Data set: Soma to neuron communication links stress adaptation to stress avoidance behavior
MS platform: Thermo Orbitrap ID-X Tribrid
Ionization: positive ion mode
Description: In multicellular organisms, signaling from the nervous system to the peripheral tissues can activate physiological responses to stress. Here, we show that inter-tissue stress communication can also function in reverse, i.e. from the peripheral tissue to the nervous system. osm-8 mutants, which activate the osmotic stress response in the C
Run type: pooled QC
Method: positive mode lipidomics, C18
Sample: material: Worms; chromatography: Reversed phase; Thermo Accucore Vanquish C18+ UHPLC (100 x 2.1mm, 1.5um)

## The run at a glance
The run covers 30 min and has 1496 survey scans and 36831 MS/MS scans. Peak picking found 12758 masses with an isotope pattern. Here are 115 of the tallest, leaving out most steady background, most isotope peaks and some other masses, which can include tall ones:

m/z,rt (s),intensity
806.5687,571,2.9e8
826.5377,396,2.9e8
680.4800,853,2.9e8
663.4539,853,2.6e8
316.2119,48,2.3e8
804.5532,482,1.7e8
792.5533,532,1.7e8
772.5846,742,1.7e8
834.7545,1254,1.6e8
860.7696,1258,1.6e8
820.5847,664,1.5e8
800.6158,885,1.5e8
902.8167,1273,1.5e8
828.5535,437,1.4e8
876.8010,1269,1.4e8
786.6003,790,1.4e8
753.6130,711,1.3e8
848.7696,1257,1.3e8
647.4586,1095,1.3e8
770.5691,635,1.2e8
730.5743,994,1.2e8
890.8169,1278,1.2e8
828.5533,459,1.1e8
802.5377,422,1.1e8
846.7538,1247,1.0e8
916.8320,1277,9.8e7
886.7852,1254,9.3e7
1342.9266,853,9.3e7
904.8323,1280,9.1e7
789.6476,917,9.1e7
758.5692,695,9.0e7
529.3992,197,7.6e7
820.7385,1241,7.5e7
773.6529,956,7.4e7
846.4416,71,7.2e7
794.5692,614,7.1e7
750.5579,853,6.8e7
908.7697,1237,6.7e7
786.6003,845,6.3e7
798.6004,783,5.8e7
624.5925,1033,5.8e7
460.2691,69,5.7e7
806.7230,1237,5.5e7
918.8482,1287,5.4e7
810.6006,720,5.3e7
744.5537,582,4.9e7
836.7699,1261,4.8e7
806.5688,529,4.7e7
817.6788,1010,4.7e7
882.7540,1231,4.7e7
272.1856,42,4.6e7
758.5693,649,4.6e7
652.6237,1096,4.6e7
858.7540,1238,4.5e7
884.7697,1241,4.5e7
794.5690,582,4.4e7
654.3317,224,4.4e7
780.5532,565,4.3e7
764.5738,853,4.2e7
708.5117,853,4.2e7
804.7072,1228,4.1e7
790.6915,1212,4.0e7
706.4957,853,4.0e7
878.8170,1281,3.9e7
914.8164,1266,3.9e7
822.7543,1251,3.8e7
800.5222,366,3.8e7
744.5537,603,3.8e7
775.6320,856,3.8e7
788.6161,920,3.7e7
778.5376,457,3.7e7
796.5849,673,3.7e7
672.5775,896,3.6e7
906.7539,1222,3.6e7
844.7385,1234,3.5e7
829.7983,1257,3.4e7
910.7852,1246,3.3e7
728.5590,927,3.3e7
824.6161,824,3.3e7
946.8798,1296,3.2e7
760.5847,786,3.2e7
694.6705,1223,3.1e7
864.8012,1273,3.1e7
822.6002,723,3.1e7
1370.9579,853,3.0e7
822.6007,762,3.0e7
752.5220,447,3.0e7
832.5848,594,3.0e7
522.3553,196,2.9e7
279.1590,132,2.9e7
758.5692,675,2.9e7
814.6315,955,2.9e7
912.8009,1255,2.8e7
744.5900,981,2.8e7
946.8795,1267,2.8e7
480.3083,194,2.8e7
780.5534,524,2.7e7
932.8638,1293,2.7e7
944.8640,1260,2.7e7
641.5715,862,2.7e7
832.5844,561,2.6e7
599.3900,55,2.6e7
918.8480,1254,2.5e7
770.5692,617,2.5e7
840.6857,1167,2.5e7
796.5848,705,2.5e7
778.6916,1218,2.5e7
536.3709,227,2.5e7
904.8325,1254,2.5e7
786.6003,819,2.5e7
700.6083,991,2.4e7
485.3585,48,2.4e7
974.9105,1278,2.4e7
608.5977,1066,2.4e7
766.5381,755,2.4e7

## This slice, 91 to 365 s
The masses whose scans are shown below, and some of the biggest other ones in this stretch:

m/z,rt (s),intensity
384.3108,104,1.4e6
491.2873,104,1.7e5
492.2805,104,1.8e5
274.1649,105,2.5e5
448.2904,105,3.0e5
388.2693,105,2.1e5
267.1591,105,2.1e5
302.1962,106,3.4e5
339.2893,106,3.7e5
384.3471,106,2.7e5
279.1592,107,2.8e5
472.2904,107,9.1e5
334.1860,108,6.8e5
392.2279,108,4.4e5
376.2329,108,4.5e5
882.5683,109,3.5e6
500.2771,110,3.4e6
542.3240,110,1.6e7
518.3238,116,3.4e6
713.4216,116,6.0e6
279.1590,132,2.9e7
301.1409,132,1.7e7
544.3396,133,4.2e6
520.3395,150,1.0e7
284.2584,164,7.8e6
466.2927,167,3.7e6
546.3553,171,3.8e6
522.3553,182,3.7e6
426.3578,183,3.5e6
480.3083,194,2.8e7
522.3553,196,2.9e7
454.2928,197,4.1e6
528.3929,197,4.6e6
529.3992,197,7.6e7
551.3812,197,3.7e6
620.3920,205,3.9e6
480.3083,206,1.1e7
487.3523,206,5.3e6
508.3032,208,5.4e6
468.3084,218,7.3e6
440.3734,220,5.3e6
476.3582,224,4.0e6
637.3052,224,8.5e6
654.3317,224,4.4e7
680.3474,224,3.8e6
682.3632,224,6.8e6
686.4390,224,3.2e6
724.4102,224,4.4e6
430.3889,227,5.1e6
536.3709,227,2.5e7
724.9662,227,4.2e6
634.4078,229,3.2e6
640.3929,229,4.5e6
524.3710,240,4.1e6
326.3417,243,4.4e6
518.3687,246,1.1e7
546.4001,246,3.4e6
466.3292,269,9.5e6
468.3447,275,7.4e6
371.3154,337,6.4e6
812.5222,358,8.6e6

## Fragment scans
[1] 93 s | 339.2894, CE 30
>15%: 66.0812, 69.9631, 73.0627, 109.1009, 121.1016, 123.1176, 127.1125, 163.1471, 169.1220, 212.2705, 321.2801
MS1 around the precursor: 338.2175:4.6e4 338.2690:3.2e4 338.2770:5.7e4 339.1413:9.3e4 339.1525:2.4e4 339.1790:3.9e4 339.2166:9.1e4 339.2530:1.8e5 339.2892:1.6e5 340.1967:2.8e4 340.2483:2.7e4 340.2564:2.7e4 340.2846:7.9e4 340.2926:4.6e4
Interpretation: Ion formula C21H39O3+; adduct and structure open. (p = 0.92).
Possible structures for C21H38O3 [M+H]+ (probability):
CC(CCOC=O)CCC1C(C)(O)CCC2C(C)(C)CCCC21C: 0.16
COC(=O)CC(C)CCC1C(C)(O)CCC2C(C)(C)CCCC21C: 0.07
COC(=O)CC(C)CCC1(C)C(C)CCC2(C)C1CCCC2(C)O: 0.06
none of these: 0.71
Peak formulas, by exact mass:
169.1220 C10H17O2+ (C11H22O lost)
163.1471 C12H19+ (C9H20O3 lost)
127.1125 C8H15O+
123.1176 C9H15+
121.1016 C9H13+
109.1009 C8H13+

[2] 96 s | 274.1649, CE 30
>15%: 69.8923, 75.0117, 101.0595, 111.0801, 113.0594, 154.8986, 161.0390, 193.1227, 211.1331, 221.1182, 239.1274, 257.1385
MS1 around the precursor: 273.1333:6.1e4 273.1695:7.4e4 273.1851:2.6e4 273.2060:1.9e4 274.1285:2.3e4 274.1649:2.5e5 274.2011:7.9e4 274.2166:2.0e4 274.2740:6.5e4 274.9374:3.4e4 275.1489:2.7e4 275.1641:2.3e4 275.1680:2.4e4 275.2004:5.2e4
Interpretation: Likely formula C13H20O5 ([M+NH4]+, ion C13H24NO5+). (p = 0.94).
Peak formulas, by exact mass:
257.1385 C13H21O5+ (NH3 lost)
239.1274 C13H19O4+ (H2O + NH3 lost)
211.1331 C12H19O3+ (CH5NO2 lost)
193.1227 C12H17O2+
113.0594 C6H9O2+ (C7H15NO3 lost)
111.0801 C7H11O+ (C6H13NO4 lost)
101.0595 C5H9O2+ (C8H15NO3 lost)

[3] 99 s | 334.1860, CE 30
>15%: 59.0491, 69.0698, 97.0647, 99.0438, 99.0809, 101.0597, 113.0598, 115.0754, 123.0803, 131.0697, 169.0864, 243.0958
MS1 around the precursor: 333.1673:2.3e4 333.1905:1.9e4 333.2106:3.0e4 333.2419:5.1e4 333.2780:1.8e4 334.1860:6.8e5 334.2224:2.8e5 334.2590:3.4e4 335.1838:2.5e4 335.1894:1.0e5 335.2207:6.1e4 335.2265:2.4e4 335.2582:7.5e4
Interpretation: Ion formula C15H28NO7+; adduct and structure open. (p = 0.97).
Peak formulas, by exact mass:
169.0864 C9H13O3+ (C6H15NO4 lost)
131.0697 C6H11O3+
123.0803 C8H11O+
115.0754 C6H11O2+
113.0598 C6H9O2+
101.0597 C5H9O2+
99.0809 C6H11O+
99.0438 C5H7O2+
97.0647 C6H9O+
69.0698 C5H9+
59.0491 C3H7O+

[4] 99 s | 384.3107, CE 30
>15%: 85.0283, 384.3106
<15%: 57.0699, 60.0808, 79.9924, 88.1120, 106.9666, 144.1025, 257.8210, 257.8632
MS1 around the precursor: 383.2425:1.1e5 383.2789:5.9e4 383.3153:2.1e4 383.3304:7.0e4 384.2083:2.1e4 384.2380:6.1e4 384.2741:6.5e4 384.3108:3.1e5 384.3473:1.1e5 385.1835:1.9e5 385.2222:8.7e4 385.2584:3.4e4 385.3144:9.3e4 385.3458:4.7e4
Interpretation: Ion formula C22H42NO4+; adduct and structure open. (p = 0.98).
Peak formulas, by exact mass:
384.3106 C22H42NO4+ (precursor)
144.1025 C7H14NO2+
88.1120 C5H14N+
85.0283 C4H5O2+
60.0808 C3H10N+
57.0699 C4H9+

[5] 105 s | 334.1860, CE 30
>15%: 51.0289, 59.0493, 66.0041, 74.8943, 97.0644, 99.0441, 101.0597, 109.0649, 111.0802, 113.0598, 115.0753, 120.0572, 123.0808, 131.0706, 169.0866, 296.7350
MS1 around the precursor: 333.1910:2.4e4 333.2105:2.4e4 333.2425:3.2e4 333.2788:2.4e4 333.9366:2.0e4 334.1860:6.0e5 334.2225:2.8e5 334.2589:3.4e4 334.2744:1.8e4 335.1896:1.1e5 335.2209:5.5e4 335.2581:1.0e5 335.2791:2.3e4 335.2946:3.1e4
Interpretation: Likely formula C15H24O7 ([M+NH4]+, ion C15H28NO7+). (p = 0.78).
Peak formulas, by exact mass:
169.0866 C9H13O3+ (C6H15NO4 lost)
131.0706 C6H11O3+
123.0808 C8H11O+
120.0572 C8H8O+•
115.0753 C6H11O2+
113.0598 C6H9O2+
111.0802 C7H11O+
109.0649 C7H9O+
101.0597 C5H9O2+
99.0441 C5H7O2+
97.0644 C6H9O+
59.0493 C3H7O+

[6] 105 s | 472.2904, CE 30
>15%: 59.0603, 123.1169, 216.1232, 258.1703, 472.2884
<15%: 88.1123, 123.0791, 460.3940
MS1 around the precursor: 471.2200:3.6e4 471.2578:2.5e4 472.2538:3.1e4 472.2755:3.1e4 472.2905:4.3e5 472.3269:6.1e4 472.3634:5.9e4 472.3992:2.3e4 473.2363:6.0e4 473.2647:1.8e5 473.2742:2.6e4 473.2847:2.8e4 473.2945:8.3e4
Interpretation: Fragments with one fitting formula: 123.1169 C9H15+, 88.1123 C5H14N+, 59.0603 C2H7N2+.

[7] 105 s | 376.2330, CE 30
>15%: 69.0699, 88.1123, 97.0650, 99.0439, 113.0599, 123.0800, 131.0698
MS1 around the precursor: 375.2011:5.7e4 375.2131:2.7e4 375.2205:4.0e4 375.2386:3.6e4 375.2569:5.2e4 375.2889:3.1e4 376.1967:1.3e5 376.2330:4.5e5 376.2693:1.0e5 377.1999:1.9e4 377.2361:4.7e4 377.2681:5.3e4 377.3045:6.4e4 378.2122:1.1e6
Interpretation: Tentative composition C18H34NO7+. (p = 0.67).
Peak formulas, by exact mass:
131.0698 C6H11O3+
123.0800 C8H11O+
113.0599 C6H9O2+
99.0439 C5H7O2+
97.0650 C6H9O+
88.1123 C5H14N+
69.0699 C5H9+

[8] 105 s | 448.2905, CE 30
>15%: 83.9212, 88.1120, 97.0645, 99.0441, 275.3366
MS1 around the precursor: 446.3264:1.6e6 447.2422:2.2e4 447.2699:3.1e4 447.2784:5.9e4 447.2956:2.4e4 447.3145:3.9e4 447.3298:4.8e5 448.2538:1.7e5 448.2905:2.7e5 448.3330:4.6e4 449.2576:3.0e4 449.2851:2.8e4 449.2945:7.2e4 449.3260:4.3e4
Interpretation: Formula candidates: C22H42NO8+, score 0.77. Under C22H42NO8+: peaks explained: 99.0441 C5H7O2+, 97.0645 C6H9O+.

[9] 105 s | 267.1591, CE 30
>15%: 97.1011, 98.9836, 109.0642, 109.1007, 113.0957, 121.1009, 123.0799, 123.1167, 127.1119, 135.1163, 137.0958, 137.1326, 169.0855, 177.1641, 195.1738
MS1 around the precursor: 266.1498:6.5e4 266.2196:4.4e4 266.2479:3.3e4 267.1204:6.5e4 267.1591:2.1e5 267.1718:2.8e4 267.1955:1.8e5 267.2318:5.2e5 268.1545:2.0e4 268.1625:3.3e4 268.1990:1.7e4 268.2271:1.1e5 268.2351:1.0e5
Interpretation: Ion formula C15H23O4+; adduct and structure open. (p = 0.99).
Peak formulas, by exact mass:
195.1738 C13H23O+ (C2O3 lost)
177.1641 C13H21+ (C2H2O4 lost)
169.0855 C9H13O3+ (C6H10O lost)
137.1326 C10H17+ (C5H6O4 lost)
137.0958 C9H13O+ (C6H10O3 lost)
135.1163 C10H15+ (C5H8O4 lost)
127.1119 C8H15O+ (C7H8O3 lost)
123.1167 C9H15+ (C6H8O4 lost)
123.0799 C8H11O+ (C7H12O3 lost)
121.1009 C9H13+ (C6H10O4 lost)
113.0957 C7H13O+ (C8H10O3 lost)
109.1007 C8H13+ (C7H10O4 lost)
109.0642 C7H9O+ (C8H14O3 lost)
97.1011 C7H13+ (C8H10O4 lost)

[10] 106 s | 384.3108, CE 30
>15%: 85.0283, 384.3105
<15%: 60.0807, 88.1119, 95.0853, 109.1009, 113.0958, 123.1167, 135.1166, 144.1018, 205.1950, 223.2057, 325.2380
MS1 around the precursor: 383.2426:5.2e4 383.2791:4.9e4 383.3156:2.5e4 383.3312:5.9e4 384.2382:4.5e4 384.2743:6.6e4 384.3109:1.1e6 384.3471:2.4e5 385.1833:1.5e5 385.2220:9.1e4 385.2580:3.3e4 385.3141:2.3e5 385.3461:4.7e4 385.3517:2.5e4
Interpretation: [M+H]+ of CAR 15:1, C22H41NO4 (rule-based lipid annotation).
Peak formulas, by exact mass:
384.3105 C22H42NO4+ (precursor)
223.2057 C15H27O+ (C7H15NO3 lost)
205.1950 C15H25+ (C7H17NO4 lost)
144.1018 C7H14NO2+
135.1166 C10H15+
123.1167 C9H15+
113.0958 C7H13O+
109.1009 C8H13+
95.0853 C7H11+
88.1119 C5H14N+
85.0283 C4H5O2+
60.0807 C3H10N+

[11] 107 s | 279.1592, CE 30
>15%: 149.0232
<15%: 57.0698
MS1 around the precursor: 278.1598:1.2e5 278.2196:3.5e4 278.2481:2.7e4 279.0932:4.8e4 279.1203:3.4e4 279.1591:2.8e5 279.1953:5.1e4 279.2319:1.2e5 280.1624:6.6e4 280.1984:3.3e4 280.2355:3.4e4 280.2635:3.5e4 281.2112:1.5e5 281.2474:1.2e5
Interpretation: [M+H]+ of C16H22O4; a weak lead is Dibutyl phthalate, CCCCOC(=O)c1ccccc1C(=O)OCCCC or something close to it. (p = 0.56). Likely class: Benzene and substituted derivatives.
Peak formulas, by exact mass:
149.0232 C8H5O3+ (C8H18O lost)
57.0698 C4H9+

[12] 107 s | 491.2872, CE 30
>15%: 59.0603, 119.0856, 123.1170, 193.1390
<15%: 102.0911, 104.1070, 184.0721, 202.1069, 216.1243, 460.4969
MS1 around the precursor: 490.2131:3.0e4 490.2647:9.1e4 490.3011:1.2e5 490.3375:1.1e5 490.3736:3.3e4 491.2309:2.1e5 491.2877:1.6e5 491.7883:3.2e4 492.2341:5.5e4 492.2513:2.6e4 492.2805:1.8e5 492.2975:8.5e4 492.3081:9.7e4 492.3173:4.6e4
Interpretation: Fragments with one fitting formula: 123.1170 C9H15+, 119.0856 C9H11+, 104.1070 C5H14NO+, 102.0911 C5H12NO+, 59.0603 C2H7N2+. The spectrum may be mixed.

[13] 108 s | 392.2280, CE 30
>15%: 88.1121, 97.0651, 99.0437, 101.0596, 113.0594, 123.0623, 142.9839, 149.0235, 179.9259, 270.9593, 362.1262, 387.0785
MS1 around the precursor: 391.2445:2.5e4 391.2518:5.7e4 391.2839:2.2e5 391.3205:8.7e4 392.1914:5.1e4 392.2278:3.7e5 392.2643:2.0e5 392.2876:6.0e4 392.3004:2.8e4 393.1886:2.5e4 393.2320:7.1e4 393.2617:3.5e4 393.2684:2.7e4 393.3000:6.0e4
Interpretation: Tentative composition C18H34NO8+. (p = 0.50) The spectrum may be mixed.
Peak formulas, by exact mass:
149.0235 C8H5O3+
142.9839 C4HNO5+•
113.0594 C6H9O2+
101.0596 C5H9O2+
99.0437 C5H7O2+
97.0651 C6H9O+
88.1121 C5H14N+

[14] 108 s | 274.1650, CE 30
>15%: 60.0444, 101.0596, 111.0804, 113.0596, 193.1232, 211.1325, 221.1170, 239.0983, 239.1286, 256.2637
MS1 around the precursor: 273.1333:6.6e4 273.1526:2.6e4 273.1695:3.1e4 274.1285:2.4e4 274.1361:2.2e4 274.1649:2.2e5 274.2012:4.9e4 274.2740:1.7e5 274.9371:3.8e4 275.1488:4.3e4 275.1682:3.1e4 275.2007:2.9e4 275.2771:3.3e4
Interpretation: Ion formula C13H24NO5+; adduct and structure open. (p = 0.99).
Peak formulas, by exact mass:
221.1170 C13H17O3+ (2 H2O + NH3 lost)
211.1325 C12H19O3+ (CH5NO2 lost)
113.0596 C6H9O2+ (C7H15NO3 lost)
111.0804 C7H11O+ (C6H13NO4 lost)
101.0596 C5H9O2+ (C8H15NO3 lost)

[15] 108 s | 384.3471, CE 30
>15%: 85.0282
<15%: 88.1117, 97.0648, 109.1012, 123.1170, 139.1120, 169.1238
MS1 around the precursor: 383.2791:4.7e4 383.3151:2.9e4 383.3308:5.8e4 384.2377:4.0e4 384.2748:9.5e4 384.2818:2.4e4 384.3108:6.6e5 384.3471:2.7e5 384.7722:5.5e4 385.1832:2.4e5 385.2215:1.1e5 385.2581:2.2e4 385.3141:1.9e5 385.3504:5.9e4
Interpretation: Tentative composition C23H46NO3+. (p = 0.82) The spectrum may be mixed.
Peak formulas, by exact mass:
139.1120 C9H15O+
123.1170 C9H15+
109.1012 C8H13+
97.0648 C6H9O+
88.1117 C5H14N+
85.0282 C4H5O2+

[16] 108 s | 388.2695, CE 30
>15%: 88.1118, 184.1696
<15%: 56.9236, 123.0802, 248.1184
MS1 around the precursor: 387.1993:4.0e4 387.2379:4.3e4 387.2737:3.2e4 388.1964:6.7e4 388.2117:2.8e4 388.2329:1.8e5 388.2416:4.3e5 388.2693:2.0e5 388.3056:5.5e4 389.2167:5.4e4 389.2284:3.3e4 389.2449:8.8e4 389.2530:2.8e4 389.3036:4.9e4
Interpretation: Tentative composition C20H38NO6+. A better scan would help confirm this. (p = 0.71) The spectrum may be mixed.
Peak formulas, by exact mass:
184.1696 C11H22NO+
123.0802 C8H11O+
88.1118 C5H14N+

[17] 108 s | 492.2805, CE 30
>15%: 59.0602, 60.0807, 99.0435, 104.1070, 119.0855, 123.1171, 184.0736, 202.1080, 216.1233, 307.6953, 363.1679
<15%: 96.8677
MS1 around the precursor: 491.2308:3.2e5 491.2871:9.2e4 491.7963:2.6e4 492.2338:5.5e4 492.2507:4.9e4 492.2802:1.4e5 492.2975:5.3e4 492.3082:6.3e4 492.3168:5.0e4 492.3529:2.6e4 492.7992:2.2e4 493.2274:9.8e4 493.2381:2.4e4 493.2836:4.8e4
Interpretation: Fragments with one fitting formula: 123.1171 C9H15+, 119.0855 C9H11+, 104.1070 C5H14NO+, 99.0435 C5H7O2+, 60.0807 C3H10N+, 59.0602 C2H7N2+. The spectrum may be mixed.

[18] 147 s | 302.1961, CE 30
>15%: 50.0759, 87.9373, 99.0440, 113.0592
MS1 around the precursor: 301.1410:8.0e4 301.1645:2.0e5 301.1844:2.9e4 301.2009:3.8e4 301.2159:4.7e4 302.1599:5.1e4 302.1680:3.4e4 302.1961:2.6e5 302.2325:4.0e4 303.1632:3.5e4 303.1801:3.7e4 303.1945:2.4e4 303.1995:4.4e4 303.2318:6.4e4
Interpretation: Ion formula C15H28NO5+; adduct and structure open. (p = 0.95).
Peak formulas, by exact mass:
113.0592 C6H9O2+ (C9H19NO3 lost)
99.0440 C5H7O2+

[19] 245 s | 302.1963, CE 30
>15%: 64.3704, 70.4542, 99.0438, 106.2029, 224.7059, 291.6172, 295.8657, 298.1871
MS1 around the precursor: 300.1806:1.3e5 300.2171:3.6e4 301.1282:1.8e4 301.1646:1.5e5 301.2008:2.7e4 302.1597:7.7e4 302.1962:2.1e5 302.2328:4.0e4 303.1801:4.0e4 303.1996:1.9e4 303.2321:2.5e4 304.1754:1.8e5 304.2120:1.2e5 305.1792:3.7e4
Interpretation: Tentative composition C15H28NO5+. A better scan would help confirm this. Some main peaks are unassigned, so the spectrum may be mixed.

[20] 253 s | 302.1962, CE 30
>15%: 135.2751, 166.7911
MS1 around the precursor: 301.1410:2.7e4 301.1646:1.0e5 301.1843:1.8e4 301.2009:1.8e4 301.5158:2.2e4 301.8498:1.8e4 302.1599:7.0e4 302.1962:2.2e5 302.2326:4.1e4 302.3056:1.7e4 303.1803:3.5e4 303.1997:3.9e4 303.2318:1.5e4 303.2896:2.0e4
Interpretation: Tentative composition C15H28NO5+. A better scan would help confirm this. Some main peaks are unassigned, so the spectrum may be mixed.

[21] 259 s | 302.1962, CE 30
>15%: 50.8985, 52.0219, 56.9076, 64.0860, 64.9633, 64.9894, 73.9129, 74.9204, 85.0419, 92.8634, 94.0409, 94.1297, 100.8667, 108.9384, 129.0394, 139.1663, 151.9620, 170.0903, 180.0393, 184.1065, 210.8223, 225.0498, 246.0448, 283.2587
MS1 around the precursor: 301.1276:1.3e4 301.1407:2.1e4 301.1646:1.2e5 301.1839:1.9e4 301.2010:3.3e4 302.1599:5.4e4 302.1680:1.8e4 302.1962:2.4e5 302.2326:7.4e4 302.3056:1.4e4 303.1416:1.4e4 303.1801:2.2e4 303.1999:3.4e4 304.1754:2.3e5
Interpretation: Tentative composition C15H28NO5+. Some main peaks are unassigned, so the spectrum may be mixed.

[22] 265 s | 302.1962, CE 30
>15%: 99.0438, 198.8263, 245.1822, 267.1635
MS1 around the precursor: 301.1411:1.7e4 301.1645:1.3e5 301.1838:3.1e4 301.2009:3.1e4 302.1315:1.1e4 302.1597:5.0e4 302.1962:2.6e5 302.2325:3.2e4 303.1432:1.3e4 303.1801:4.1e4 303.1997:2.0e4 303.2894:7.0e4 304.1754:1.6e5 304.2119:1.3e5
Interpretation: Tentative composition C15H28NO5+. A better scan would help confirm this.

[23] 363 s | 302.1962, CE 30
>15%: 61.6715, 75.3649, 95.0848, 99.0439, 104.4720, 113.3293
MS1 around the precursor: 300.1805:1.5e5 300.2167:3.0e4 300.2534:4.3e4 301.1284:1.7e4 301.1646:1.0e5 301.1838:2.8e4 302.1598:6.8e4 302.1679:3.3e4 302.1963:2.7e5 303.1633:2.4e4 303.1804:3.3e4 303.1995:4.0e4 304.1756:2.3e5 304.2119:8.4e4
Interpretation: Tentative composition C15H28NO5+. A better scan would help confirm this. Some main peaks are unassigned, so the spectrum may be mixed.

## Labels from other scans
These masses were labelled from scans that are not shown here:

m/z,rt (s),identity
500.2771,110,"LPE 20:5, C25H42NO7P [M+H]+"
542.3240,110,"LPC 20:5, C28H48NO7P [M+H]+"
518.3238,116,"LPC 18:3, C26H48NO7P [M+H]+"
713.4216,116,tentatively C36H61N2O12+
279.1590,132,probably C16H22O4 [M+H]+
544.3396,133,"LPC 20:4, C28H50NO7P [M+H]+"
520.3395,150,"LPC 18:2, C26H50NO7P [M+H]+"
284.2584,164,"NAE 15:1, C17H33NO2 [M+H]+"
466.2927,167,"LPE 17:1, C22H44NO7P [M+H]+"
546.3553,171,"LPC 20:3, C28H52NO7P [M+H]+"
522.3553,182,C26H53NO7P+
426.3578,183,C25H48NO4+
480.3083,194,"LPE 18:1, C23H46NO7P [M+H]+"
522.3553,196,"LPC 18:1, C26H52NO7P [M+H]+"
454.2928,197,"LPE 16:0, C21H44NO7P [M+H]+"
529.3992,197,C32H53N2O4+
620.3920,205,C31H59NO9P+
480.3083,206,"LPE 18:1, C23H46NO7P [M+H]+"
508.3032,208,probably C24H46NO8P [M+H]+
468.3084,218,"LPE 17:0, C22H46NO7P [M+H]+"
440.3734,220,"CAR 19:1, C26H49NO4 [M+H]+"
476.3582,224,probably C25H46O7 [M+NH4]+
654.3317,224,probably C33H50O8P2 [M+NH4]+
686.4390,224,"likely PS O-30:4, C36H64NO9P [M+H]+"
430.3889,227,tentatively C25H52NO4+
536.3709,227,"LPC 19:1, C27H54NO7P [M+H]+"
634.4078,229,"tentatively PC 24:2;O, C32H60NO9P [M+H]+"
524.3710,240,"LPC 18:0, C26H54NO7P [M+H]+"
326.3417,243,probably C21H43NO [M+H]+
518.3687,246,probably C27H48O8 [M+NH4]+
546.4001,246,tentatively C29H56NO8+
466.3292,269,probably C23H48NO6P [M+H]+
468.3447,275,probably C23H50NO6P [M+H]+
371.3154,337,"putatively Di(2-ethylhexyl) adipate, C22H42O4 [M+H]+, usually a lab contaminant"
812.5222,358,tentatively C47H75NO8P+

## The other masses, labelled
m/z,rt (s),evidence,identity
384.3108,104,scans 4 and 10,"CAR 15:1, C22H41NO4 [M+H]+"
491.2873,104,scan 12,unknown
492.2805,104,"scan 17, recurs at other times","unknown (perhaps background, or a peak's tail)"
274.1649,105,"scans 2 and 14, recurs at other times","probably C13H20O5 [M+NH4]+ (perhaps background, or a peak's tail)"
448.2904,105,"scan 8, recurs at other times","unknown (perhaps background, or a peak's tail)"
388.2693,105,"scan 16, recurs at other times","tentatively C20H38NO6+ (the spectrum may be mixed) (perhaps background, or a peak's tail)"
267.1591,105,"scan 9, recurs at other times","C15H23O4+ (perhaps background, or a peak's tail)"
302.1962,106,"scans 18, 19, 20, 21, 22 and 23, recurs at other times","C15H28NO5+ (perhaps background, or a peak's tail)"
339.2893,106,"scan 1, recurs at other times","C21H39O3+ (perhaps background, or a peak's tail)"
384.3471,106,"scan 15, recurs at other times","tentatively C23H46NO3+ (the spectrum may be mixed) (perhaps background, or a peak's tail)"
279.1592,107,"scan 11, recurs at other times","tentatively Dibutyl phthalate or an isomer, C16H22O4 [M+H]+, usually a lab contaminant (perhaps background, or a peak's tail)"
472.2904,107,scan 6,unknown
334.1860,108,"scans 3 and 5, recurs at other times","probably C15H24O7 [M+NH4]+ (perhaps background, or a peak's tail)"
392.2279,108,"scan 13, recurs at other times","tentatively C18H34NO8+ (the spectrum may be mixed) (perhaps background, or a peak's tail)"
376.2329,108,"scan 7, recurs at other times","tentatively C18H34NO7+ (perhaps background, or a peak's tail)"
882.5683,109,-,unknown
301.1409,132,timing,probably [M+Na]+ of the molecule that gives 279.1590 (C16H22O4)
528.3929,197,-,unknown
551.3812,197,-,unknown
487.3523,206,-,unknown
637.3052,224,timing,probably [M+H]+ of the molecule that gives 654.3317 (C33H50O8P2)
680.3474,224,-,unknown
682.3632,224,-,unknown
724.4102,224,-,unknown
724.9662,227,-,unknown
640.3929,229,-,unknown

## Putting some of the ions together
- At 132 s, 2 masses probably come from one molecule, C16H22O4: 279.1590 [M+H]+ and 301.1409 [M+Na]+.
- At 224 s, 2 masses probably come from one molecule, C33H50O8P2: 654.3317 [M+NH4]+ and 637.3052 [M+H]+.